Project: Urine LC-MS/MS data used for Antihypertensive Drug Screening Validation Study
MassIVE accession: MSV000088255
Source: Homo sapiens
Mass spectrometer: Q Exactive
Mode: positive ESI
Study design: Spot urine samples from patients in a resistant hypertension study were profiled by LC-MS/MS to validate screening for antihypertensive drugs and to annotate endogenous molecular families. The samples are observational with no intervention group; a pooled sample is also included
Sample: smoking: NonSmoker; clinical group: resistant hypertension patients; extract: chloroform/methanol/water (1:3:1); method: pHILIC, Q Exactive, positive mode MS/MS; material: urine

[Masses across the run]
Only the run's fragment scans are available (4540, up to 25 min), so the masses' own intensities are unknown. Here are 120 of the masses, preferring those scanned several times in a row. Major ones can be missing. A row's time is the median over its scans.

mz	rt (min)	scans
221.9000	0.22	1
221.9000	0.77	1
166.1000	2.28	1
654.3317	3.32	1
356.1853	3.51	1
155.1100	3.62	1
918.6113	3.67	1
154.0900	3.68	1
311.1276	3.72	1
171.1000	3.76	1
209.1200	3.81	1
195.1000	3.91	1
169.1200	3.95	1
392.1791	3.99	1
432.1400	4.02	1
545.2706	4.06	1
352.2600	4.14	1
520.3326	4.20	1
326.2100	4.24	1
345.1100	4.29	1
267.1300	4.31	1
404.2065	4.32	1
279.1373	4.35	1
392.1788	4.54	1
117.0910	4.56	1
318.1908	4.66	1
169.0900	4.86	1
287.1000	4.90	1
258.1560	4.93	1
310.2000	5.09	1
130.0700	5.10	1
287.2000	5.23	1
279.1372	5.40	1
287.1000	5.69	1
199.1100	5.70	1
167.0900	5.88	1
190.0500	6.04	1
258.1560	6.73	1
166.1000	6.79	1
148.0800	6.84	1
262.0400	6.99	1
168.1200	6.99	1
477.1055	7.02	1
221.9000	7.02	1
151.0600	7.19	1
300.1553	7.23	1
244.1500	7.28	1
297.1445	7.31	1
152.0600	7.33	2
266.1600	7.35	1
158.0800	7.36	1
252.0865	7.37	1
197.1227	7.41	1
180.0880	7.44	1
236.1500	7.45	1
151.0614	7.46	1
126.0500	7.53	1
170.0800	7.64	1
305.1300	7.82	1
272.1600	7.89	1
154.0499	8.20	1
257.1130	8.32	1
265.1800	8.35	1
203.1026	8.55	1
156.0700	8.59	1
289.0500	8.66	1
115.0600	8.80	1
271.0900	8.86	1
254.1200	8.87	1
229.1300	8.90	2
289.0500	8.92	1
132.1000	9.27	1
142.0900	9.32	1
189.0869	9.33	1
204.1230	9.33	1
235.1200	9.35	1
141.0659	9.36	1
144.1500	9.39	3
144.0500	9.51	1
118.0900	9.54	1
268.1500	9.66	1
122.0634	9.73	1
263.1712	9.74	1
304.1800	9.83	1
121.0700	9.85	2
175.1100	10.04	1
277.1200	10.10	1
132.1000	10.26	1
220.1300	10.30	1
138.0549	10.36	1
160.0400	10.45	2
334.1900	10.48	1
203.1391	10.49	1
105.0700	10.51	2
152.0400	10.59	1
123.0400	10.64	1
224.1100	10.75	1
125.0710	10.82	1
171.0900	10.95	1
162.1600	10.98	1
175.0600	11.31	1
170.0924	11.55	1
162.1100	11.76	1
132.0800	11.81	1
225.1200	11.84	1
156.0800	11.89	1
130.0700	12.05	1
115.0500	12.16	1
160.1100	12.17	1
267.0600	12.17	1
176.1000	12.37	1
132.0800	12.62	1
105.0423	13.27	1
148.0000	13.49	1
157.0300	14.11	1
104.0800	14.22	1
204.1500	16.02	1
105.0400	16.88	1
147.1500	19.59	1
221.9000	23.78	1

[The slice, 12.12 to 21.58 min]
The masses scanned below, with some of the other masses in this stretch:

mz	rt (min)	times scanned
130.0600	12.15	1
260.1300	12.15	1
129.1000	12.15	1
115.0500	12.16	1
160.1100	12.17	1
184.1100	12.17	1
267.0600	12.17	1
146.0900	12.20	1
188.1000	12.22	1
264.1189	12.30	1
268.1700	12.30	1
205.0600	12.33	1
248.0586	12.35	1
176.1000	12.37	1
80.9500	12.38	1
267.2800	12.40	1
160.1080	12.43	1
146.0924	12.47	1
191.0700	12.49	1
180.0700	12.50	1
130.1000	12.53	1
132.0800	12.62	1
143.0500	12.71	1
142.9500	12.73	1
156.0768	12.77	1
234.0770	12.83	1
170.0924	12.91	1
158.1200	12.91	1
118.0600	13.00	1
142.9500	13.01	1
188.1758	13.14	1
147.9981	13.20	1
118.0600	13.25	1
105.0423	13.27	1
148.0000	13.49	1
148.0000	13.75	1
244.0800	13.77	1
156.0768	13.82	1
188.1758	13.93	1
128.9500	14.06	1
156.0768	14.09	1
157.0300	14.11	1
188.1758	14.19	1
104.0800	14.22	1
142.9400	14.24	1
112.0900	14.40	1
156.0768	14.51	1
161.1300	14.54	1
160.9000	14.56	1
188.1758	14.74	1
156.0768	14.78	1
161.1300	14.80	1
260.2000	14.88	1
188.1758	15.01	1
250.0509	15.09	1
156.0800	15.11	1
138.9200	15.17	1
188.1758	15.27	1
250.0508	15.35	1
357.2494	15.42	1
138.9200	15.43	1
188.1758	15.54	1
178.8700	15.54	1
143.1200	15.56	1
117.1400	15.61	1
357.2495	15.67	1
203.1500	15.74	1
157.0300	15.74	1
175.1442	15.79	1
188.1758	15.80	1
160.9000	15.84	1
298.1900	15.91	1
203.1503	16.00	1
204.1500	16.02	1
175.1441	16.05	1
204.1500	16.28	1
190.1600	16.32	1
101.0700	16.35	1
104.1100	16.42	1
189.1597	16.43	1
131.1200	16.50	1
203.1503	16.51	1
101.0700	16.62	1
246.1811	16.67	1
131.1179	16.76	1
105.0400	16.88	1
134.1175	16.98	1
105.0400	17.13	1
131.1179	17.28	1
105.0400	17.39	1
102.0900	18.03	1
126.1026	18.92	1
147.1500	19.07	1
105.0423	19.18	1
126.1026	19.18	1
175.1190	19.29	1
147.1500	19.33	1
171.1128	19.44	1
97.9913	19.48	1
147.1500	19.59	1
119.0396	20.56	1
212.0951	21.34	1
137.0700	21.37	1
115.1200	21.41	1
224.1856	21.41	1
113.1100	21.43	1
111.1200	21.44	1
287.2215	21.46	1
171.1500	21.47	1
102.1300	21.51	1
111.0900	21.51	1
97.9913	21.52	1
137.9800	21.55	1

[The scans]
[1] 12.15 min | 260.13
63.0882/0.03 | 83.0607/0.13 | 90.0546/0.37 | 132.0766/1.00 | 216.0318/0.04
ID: Fragments with one fitting formula: 90.0546 C3H8NO2+.

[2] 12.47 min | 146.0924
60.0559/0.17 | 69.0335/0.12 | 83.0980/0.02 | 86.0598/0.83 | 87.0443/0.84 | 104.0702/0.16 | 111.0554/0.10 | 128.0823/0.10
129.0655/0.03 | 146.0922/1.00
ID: [M+H]+, C5H11N3O2, N=C(N)NCCCC(=O)O, 4-guanidinobutanoic acid [level 2]. (Organic acids and derivatives > Carboxylic acids and derivatives).
Assigned peaks:
146.0922 precursor
129.0655 C5H9N2O2+
128.0823 C5H10N3O+
111.0554 C5H7N2O+
104.0702 C4H10NO2+
87.0443 C4H7O2+ (*CCCC(=O)O)
86.0598 C4H8NO+
69.0335 C4H5O+

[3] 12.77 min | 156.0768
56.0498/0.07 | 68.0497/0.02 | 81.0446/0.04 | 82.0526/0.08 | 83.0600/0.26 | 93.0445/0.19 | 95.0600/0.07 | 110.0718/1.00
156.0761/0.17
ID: [M+H]+, C6H9N3O2, NC(Cc1c[nH]cn1)C(=O)O, histidine [level 2] Regioisomers cannot be ruled out by MS2.
Assigned peaks:
156.0761 precursor
110.0718 C5H8N3+ histidine immonium
95.0600 C5H7N2+
93.0445 C5H5N2+
83.0600 C4H7N2+ (*Cc1c[nH]cn1)
81.0446 C4H5N2+ (*Cc1c[nH]cn1)
68.0497 C4H6N+
56.0498 C3H6N+

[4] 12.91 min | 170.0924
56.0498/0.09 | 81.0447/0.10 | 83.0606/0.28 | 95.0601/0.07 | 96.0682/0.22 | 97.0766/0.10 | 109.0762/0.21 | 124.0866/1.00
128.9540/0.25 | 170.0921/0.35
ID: [M+H]+, C7H11N3O2, n1cc(CC(N)C(=O)O)n(C)c1, 3-methylhistidine [level 2] Could also be alpha-Methylhistidine (CC(N)(Cc1c[nH]cn1)C(=O)O).
Assigned peaks:
170.0921 precursor
124.0866 C6H10N3+
109.0762 C6H9N2+
97.0766 C5H9N2+
95.0601 C5H7N2+
83.0606 C4H7N2+
81.0447 C4H5N2+
56.0498 C3H6N+

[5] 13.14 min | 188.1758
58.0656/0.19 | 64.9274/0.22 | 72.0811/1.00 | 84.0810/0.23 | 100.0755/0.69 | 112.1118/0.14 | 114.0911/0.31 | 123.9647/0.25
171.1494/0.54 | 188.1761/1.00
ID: Level 2: N1-Acetylspermidine | C9H21N3O | [M+H]+ | CC(=O)NCCCNCCCCN.
Assigned peaks:
188.1761 precursor
171.1494 C9H19N2O+
114.0911 C6H12NO+
112.1118 C7H14N+
100.0755 C5H10NO+ (*CCCNC(C)=O)
84.0810 C5H10N+
72.0811 C4H10N+ (*CCCCN)
58.0656 C3H8N+

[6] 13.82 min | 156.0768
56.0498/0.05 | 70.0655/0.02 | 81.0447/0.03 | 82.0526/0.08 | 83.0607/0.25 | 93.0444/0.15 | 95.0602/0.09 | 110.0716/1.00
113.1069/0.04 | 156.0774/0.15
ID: Neutral formula C6H9N3O2 ([M+H]+); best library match histidine, SMILES NC(Cc1c[nH]cn1)C(=O)O.
Assigned peaks:
156.0774 precursor
110.0716 C5H8N3+ histidine immonium
95.0602 C5H7N2+
93.0444 C5H5N2+
83.0607 C4H7N2+ (*Cc1c[nH]cn1)
81.0447 C4H5N2+ (*Cc1c[nH]cn1)
56.0498 C3H6N+

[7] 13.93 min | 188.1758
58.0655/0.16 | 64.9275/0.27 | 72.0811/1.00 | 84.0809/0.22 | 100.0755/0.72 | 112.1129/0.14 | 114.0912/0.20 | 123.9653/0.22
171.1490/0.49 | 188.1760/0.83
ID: [M+H]+ of C9H21N3O. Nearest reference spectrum N1-Acetylspermidine, CC(=O)NCCCNCCCCN; the fit is partial, so an isomer is as likely.
Assigned peaks:
188.1760 precursor
171.1490 C9H19N2O+
114.0912 C6H12NO+
112.1129 C7H14N+
100.0755 C5H10NO+
84.0809 C5H10N+
72.0811 C4H10N+
58.0655 C3H8N+

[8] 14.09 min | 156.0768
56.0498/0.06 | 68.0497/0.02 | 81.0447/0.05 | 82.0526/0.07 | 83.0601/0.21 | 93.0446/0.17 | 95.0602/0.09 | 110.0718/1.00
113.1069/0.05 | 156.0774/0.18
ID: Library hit: histidine; C6H9N3O2; [M+H]+; NC(Cc1c[nH]cn1)C(=O)O. No standard was run, so an isomer is possible. Compound class: Carboxylic acids and derivatives.
Assigned peaks:
156.0774 precursor
110.0718 C5H8N3+ histidine immonium
95.0602 C5H7N2+
93.0446 C5H5N2+
83.0601 C4H7N2+ (*Cc1c[nH]cn1)
81.0447 C4H5N2+ (*Cc1c[nH]cn1)
68.0497 C4H6N+
56.0498 C3H6N+

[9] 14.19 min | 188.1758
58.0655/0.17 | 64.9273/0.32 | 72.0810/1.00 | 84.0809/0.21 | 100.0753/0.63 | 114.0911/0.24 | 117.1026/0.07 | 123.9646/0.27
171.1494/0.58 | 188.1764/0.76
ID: Level 2: N1-Acetylspermidine | C9H21N3O | [M+H]+ | CC(=O)NCCCNCCCCN Isomers are not excluded.
Assigned peaks:
188.1764 precursor
171.1494 C9H19N2O+
117.1026 C5H13N2O+ (*NCCCNC(C)=O)
114.0911 C6H12NO+
100.0753 C5H10NO+ (*CCCNC(C)=O)
84.0809 C5H10N+
72.0810 C4H10N+ (*CCCCN)
58.0655 C3H8N+

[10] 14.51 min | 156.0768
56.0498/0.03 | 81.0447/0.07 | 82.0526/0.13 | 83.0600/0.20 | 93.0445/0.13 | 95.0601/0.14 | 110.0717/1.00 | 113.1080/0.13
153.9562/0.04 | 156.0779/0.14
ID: histidine, C6H9N3O2, [M+H]+, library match (level 2). SMILES NC(Cc1c[nH]cn1)C(=O)O Stereochemistry is not determined.
Assigned peaks:
156.0779 precursor
110.0717 C5H8N3+ histidine immonium
95.0601 C5H7N2+
93.0445 C5H5N2+
83.0600 C4H7N2+ (*Cc1c[nH]cn1)
81.0447 C4H5N2+ (*Cc1c[nH]cn1)
56.0498 C3H6N+

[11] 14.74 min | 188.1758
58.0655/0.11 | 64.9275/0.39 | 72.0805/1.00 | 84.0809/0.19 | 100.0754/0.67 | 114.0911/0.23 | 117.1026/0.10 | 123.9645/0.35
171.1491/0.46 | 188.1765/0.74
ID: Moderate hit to N1-Acetylspermidine, CC(=O)NCCCNCCCCN; C9H21N3O as [M+H]+. The formula is firmer than the structure.
Assigned peaks:
188.1765 precursor
171.1491 C9H19N2O+
117.1026 C5H13N2O+
114.0911 C6H12NO+
100.0754 C5H10NO+
84.0809 C5H10N+
72.0805 C4H10N+
58.0655 C3H8N+

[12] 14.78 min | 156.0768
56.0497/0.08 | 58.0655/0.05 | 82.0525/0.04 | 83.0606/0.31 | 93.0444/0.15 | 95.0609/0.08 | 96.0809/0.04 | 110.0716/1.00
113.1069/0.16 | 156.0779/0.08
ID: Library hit: histidine; C6H9N3O2; [M+H]+; C(N)(Cc1c[nH]cn1)C(=O)O. Isomers are not excluded. Class: Organic acids and derivatives > Carboxylic acids and derivatives.
Assigned peaks:
156.0779 precursor
110.0716 C5H8N3+ histidine immonium
95.0609 C5H7N2+
93.0444 C5H5N2+
83.0606 C4H7N2+ (*Cc1c[nH]cn1)
56.0497 C3H6N+

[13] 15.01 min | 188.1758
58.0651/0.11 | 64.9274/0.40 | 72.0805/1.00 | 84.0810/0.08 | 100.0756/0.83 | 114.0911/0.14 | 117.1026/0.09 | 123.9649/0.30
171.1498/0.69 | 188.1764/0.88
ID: C9H21N3O, [M+H]+: N1-Acetylspermidine or an isomer (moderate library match). CC(=O)NCCCNCCCCN.
Assigned peaks:
188.1764 precursor
171.1498 C9H19N2O+
117.1026 C5H13N2O+
114.0911 C6H12NO+
100.0756 C5H10NO+
84.0810 C5H10N+
72.0805 C4H10N+
58.0651 C3H8N+

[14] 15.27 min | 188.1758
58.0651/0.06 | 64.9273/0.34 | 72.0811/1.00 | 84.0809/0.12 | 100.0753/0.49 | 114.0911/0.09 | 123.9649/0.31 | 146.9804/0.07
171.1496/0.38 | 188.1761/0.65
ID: Formula C9H21N3O, ion [M+H]+. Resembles N1-Acetylspermidine (CC(=O)NCCCNCCCCN) but not peak for peak; possibly an isomer.
Assigned peaks:
188.1761 precursor
171.1496 C9H19N2O+
114.0911 C6H12NO+
100.0753 C5H10NO+
84.0809 C5H10N+
72.0811 C4H10N+
58.0651 C3H8N+

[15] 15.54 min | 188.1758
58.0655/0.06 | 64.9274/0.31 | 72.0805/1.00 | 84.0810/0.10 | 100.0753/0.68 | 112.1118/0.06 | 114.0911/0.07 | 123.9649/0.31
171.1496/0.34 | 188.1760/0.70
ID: Formula C9H21N3O, ion [M+H]+. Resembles N1-Acetylspermidine (CC(=O)NCCCNCCCCN) but not peak for peak; possibly an isomer.
Assigned peaks:
188.1760 precursor
171.1496 C9H19N2O+
114.0911 C6H12NO+
112.1118 C7H14N+
100.0753 C5H10NO+
84.0810 C5H10N+
72.0805 C4H10N+
58.0655 C3H8N+

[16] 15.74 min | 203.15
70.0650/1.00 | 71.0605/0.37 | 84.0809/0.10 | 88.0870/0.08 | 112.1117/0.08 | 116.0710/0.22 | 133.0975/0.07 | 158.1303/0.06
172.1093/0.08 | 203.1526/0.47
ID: Symmetric dimethylarginine, C8H18N4O2, [M+H]+, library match (level 2). SMILES CN=C(NC)NCCCC(N)C(=O)O Alternative with the same formula: N,N-dimethylarginine (CN(C)C(=N)NCCCC(N)C(=O)O).
Assigned peaks:
203.1526 precursor
116.0710 C5H10NO2+
88.0870 C3H10N3+
71.0605 C3H7N2+
70.0650 C4H8N+

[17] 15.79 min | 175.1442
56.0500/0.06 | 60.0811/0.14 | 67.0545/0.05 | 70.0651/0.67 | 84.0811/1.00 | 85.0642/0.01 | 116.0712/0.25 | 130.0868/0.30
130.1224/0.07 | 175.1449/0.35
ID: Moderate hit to N6,N6-Dimethyllysine, CN(C)CCCCC(N)C(=O)O; C8H18N2O2 as [M+H]+. The formula is firmer than the structure. Compound class: Organic acids and derivatives / Carboxylic acids and derivatives.
Assigned peaks:
175.1449 precursor
130.1224 C7H16NO+
130.0868 C6H12NO2+
85.0642 C5H9O+
84.0811 C5H10N+
67.0545 C5H7+
56.0500 C3H6N+

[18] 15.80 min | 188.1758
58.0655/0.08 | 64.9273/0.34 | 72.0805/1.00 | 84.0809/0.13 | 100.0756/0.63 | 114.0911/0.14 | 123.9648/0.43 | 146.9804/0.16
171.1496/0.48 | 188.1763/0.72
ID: Formula C9H21N3O, ion [M+H]+. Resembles N1-Acetylspermidine (CC(=O)NCCCNCCCCN) but not peak for peak; possibly an isomer.
Assigned peaks:
188.1763 precursor
171.1496 C9H19N2O+
114.0911 C6H12NO+
100.0756 C5H10NO+
84.0809 C5H10N+
72.0805 C4H10N+
58.0655 C3H8N+

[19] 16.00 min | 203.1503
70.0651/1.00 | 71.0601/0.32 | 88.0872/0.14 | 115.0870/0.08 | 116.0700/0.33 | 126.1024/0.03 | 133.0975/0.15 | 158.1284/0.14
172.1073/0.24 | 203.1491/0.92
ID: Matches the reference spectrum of Symmetric dimethylarginine. Formula C8H18N4O2, ion [M+H]+, structure CN=C(NC)NCCCC(N)C(=O)O. Ambiguous: N,N-dimethylarginine (CN(C)C(=N)NCCCC(N)C(=O)O) fits too. Class: Carboxylic acids and derivatives.
Assigned peaks:
203.1491 precursor
172.1073 C7H14N3O2+
158.1284 C7H16N3O+
133.0975 C5H13N2O2+
126.1024 C6H12N3+
116.0700 C5H10NO2+
115.0870 C5H11N2O+
88.0872 C3H10N3+
71.0601 C3H7N2+
70.0651 C4H8N+

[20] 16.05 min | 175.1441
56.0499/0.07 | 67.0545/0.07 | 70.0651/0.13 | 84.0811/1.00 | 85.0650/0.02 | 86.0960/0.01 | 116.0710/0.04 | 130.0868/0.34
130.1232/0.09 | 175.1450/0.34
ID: C8H18N2O2, seen as [M+H]+. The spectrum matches N6,N6-Dimethyllysine, CN(C)CCCCC(N)C(=O)O (MSI level 2). Compound class: Organic acids and derivatives > Carboxylic acids and derivatives.
Assigned peaks:
175.1450 precursor
130.1232 C7H16NO+
130.0868 C6H12NO2+
86.0960 C5H12N+ (*CCCN(C)C)
85.0650 C5H9O+
84.0811 C5H10N+
67.0545 C5H7+
56.0499 C3H6N+

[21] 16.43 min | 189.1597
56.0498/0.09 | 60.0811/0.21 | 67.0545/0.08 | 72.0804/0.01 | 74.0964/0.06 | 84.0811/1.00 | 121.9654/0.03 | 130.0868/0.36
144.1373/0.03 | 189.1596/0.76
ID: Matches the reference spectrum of Nepsilon,nepsilon,nepsilon-trimethyllysine. Formula C9H20N2O2, ion [M+H]+, structure C[N+](C)(C)CCCCC(N)C(=O)[O-]. Class: Carboxylic acids and derivatives.
Assigned peaks:
189.1596 precursor
130.0868 C6H12NO2+
84.0811 C5H10N+
67.0545 C5H7+
60.0811 C3H10N+ protonated trimethylamine
56.0498 C3H6N+

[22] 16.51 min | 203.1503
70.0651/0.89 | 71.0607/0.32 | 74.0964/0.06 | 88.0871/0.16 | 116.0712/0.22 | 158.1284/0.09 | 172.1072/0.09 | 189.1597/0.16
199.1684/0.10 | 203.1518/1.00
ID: C8H18N4O2, seen as [M+H]+. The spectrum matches Symmetric dimethylarginine, CN=C(NC)NCCCC(N)C(=O)O (MSI level 2). Ambiguous: N,N-dimethylarginine (CN(C)C(=N)NCCCC(N)C(=O)O) fits too.
Assigned peaks:
203.1518 precursor
172.1072 C7H14N3O2+
158.1284 C7H16N3O+
116.0712 C5H10NO2+
88.0871 C3H10N3+
71.0607 C3H7N2+
70.0651 C4H8N+

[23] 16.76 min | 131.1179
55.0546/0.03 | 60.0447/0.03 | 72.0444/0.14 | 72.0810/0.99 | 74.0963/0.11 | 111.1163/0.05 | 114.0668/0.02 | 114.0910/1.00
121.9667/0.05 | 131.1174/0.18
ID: Neutral formula C6H14N2O ([M+H]+); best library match N-acetylputrescine, SMILES CC(=O)NCCCCN. Compound class: Organic acids and derivatives / Carboximidic acids and derivatives.
Assigned peaks:
131.1174 precursor
114.0910 C6H12NO+
72.0810 C4H10N+ (*CCCCN)
72.0444 C3H6NO+
60.0447 C2H6NO+
55.0546 C4H7+

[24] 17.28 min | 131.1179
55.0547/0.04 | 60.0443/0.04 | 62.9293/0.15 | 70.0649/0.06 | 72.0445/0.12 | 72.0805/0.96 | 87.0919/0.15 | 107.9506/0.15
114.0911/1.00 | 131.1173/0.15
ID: Putatively N-acetylputrescine (C6H14N2O, [M+H]+): CC(=O)NCCCCN.
Assigned peaks:
131.1173 precursor
114.0911 C6H12NO+
72.0805 C4H10N+ (*CCCCN)
72.0445 C3H6NO+
60.0443 C2H6NO+
55.0547 C4H7+

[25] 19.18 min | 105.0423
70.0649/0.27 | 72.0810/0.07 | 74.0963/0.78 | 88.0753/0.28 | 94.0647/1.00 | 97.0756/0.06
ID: Unassigned.

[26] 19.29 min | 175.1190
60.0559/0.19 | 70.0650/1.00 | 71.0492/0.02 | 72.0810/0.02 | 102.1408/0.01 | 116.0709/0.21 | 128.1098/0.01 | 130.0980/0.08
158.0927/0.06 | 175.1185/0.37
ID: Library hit: Arginine; C6H14N4O2; [M+H]+; N=C(N)NCCCC(N)C(=O)O.
Assigned peaks:
175.1185 precursor
158.0927 C6H12N3O2+
130.0980 C5H12N3O+
116.0709 C5H10NO2+ (*CCCC(N)C(=O)O)
72.0810 C4H10N+
71.0492 C4H7O+
70.0650 C4H8N+

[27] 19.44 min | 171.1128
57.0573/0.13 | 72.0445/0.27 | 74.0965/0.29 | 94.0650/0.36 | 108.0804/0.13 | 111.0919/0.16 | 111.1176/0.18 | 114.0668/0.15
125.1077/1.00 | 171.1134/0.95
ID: Fragments with one fitting formula: 125.1077 C7H13N2+, 111.0919 C6H11N2+, 108.0804 C7H10N+, 94.0650 C6H8N+, 74.0965 C4H12N+, 72.0445 C3H6NO+.

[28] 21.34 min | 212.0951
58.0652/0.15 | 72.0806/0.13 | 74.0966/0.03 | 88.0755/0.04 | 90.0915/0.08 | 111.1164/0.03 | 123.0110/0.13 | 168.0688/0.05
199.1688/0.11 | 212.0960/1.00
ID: Fragments with one fitting formula: 90.0915 C4H12NO+, 88.0755 C4H10NO+, 74.0966 C4H12N+, 72.0806 C4H10N+, 58.0652 C3H8N+.

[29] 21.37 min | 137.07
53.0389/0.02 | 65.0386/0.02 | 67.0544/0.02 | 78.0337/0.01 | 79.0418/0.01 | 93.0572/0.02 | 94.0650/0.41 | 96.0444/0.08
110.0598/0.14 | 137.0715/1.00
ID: Fragments with one fitting formula: 110.0598 C6H8NO+, 96.0444 C5H6NO+, 94.0650 C6H8N+, 65.0386 C5H5+, 53.0389 C4H5+.

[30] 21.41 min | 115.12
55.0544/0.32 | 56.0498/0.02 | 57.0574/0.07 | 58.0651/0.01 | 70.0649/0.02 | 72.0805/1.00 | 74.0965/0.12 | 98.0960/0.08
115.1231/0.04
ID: Unknown.

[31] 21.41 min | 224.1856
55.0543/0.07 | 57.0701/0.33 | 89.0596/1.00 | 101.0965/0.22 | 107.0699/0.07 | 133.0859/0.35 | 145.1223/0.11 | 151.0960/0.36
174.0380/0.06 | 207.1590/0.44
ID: Fragments with one fitting formula: 107.0699 C4H11O3+.

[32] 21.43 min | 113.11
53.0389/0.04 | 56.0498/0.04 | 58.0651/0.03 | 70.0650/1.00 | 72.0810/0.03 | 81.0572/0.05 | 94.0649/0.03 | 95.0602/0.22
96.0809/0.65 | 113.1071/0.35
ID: No confident match or formula.

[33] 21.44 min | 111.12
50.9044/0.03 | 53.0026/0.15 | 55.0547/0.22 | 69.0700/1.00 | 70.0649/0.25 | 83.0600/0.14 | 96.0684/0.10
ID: No confident match or formula.

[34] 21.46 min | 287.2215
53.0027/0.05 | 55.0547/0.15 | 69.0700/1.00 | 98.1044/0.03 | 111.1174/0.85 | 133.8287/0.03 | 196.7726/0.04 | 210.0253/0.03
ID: Fragments with one fitting formula: 111.1174 C8H15+, 69.0700 C5H9+, 55.0547 C4H7+.

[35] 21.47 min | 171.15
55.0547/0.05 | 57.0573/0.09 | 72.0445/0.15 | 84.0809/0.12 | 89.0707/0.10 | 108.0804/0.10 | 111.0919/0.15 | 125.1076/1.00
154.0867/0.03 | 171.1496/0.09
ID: Fragments with one fitting formula: 125.1076 C7H13N2+, 111.0919 C6H11N2+, 89.0707 C3H9N2O+, 84.0809 C5H10N+, 72.0445 C3H6NO+.

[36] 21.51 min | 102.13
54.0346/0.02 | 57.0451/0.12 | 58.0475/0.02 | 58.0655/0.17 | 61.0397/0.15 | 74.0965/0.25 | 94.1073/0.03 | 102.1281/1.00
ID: Fragments with one fitting formula: 58.0655 C3H8N+.

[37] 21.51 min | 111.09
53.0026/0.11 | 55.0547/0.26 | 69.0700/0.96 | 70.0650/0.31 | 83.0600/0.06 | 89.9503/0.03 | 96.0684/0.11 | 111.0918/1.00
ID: Fragments with one fitting formula: 83.0600 C4H7N2+, 70.0650 C4H8N+, 69.0700 C5H9+.

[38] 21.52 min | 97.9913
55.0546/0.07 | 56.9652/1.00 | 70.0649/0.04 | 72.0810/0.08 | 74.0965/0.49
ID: Likely inorganic or metal-containing ion. This scan alone may not settle the call. Confidence 0.74.

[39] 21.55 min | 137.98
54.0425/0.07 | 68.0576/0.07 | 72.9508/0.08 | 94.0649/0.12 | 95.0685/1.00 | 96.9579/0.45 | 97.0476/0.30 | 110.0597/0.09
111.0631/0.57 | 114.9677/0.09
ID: Unknown.

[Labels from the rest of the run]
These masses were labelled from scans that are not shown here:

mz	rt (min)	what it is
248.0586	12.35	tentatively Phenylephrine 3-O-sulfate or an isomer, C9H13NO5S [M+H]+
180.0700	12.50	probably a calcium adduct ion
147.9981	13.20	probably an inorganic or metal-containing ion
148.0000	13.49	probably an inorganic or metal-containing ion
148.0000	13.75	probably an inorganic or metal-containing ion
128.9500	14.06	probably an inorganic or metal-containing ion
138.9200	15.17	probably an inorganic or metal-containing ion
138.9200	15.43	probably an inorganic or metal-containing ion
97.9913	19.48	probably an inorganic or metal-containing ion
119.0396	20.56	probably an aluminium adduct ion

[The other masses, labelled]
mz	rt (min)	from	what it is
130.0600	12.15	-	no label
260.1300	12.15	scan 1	no label
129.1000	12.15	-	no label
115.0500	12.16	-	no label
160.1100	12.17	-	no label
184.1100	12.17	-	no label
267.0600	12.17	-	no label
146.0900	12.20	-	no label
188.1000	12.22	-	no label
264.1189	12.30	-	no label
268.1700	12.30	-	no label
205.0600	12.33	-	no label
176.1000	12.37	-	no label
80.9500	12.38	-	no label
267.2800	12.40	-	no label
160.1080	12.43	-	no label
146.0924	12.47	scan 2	putatively 4-guanidinobutanoic acid, C5H11N3O2 [M+H]+
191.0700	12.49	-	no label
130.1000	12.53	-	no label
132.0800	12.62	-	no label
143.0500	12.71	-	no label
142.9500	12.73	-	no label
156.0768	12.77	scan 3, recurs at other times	putatively histidine, C6H9N3O2 [M+H]+ (perhaps background, or a peak's tail)
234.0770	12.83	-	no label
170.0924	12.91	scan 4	putatively 3-methylhistidine or an isomer, C7H11N3O2 [M+H]+
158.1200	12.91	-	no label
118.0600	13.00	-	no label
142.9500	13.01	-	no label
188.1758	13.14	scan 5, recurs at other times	putatively N1-Acetylspermidine, C9H21N3O [M+H]+ (perhaps background, or a peak's tail)
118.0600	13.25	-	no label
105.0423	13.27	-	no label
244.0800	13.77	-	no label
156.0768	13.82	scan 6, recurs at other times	putatively histidine, C6H9N3O2 [M+H]+ (perhaps background, or a peak's tail)
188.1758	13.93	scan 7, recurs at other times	tentatively N1-Acetylspermidine or an isomer, C9H21N3O [M+H]+ (perhaps background, or a peak's tail)
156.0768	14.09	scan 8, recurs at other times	putatively histidine, C6H9N3O2 [M+H]+ (perhaps background, or a peak's tail)
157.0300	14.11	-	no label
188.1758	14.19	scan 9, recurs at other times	putatively N1-Acetylspermidine, C9H21N3O [M+H]+ (perhaps background, or a peak's tail)
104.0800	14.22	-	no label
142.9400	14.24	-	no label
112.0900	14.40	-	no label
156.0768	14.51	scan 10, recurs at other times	putatively histidine, C6H9N3O2 [M+H]+ (perhaps background, or a peak's tail)
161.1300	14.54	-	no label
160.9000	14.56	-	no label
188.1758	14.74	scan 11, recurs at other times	tentatively N1-Acetylspermidine or an isomer, C9H21N3O [M+H]+ (perhaps background, or a peak's tail)
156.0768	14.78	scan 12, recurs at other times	putatively histidine, C6H9N3O2 [M+H]+ (perhaps background, or a peak's tail)
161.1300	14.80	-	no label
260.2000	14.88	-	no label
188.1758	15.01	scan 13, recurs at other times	tentatively N1-Acetylspermidine or an isomer, C9H21N3O [M+H]+ (perhaps background, or a peak's tail)
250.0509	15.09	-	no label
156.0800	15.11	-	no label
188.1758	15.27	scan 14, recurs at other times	tentatively N1-Acetylspermidine or an isomer, C9H21N3O [M+H]+ (perhaps background, or a peak's tail)
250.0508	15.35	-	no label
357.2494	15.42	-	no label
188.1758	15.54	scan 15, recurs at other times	tentatively N1-Acetylspermidine or an isomer, C9H21N3O [M+H]+ (perhaps background, or a peak's tail)
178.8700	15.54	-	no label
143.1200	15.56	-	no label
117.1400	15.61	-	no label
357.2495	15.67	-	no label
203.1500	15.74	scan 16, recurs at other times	putatively Symmetric dimethylarginine or an isomer, C8H18N4O2 [M+H]+ (perhaps background, or a peak's tail)
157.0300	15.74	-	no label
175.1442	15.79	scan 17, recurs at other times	tentatively N6,N6-Dimethyllysine or an isomer, C8H18N2O2 [M+H]+ (perhaps background, or a peak's tail)
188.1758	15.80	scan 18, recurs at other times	tentatively N1-Acetylspermidine or an isomer, C9H21N3O [M+H]+ (perhaps background, or a peak's tail)
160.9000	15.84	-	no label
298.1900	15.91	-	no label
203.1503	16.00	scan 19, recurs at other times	putatively Symmetric dimethylarginine or an isomer, C8H18N4O2 [M+H]+ (perhaps background, or a peak's tail)
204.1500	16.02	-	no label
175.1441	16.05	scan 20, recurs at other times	putatively N6,N6-Dimethyllysine, C8H18N2O2 [M+H]+ (perhaps background, or a peak's tail)
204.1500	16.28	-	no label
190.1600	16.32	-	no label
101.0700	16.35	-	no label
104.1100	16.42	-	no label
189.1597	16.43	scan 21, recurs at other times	putatively Nepsilon,nepsilon,nepsilon-trimethyllysine, C9H20N2O2 [M+H]+ (perhaps background, or a peak's tail)
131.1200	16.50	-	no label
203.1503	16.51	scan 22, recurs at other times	putatively Symmetric dimethylarginine or an isomer, C8H18N4O2 [M+H]+ (perhaps background, or a peak's tail)
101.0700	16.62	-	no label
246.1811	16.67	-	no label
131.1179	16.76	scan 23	putatively N-acetylputrescine, C6H14N2O [M+H]+
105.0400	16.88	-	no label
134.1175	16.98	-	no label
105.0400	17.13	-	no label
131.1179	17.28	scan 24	putatively N-acetylputrescine, C6H14N2O [M+H]+
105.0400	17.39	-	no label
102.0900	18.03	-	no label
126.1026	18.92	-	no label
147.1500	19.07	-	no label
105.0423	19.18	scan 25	no label
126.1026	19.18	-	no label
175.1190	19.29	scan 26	putatively Arginine, C6H14N4O2 [M+H]+
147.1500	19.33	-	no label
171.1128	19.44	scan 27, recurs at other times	no label (perhaps background, or a peak's tail)
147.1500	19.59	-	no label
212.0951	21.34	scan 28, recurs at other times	no label (perhaps background, or a peak's tail)
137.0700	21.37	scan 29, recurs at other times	no label (perhaps background, or a peak's tail)
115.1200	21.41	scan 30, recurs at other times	no label (perhaps background, or a peak's tail)
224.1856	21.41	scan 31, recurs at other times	no label (perhaps background, or a peak's tail)
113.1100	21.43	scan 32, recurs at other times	no label (perhaps background, or a peak's tail)
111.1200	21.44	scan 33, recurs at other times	no label (perhaps background, or a peak's tail)
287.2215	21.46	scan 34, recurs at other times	no label (perhaps background, or a peak's tail)
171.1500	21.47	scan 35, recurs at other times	no label (perhaps background, or a peak's tail)
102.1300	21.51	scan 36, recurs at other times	no label (perhaps background, or a peak's tail)
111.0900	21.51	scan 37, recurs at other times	no label (perhaps background, or a peak's tail)
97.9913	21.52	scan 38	probably an inorganic or metal-containing ion
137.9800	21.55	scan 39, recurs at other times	no label (perhaps background, or a peak's tail)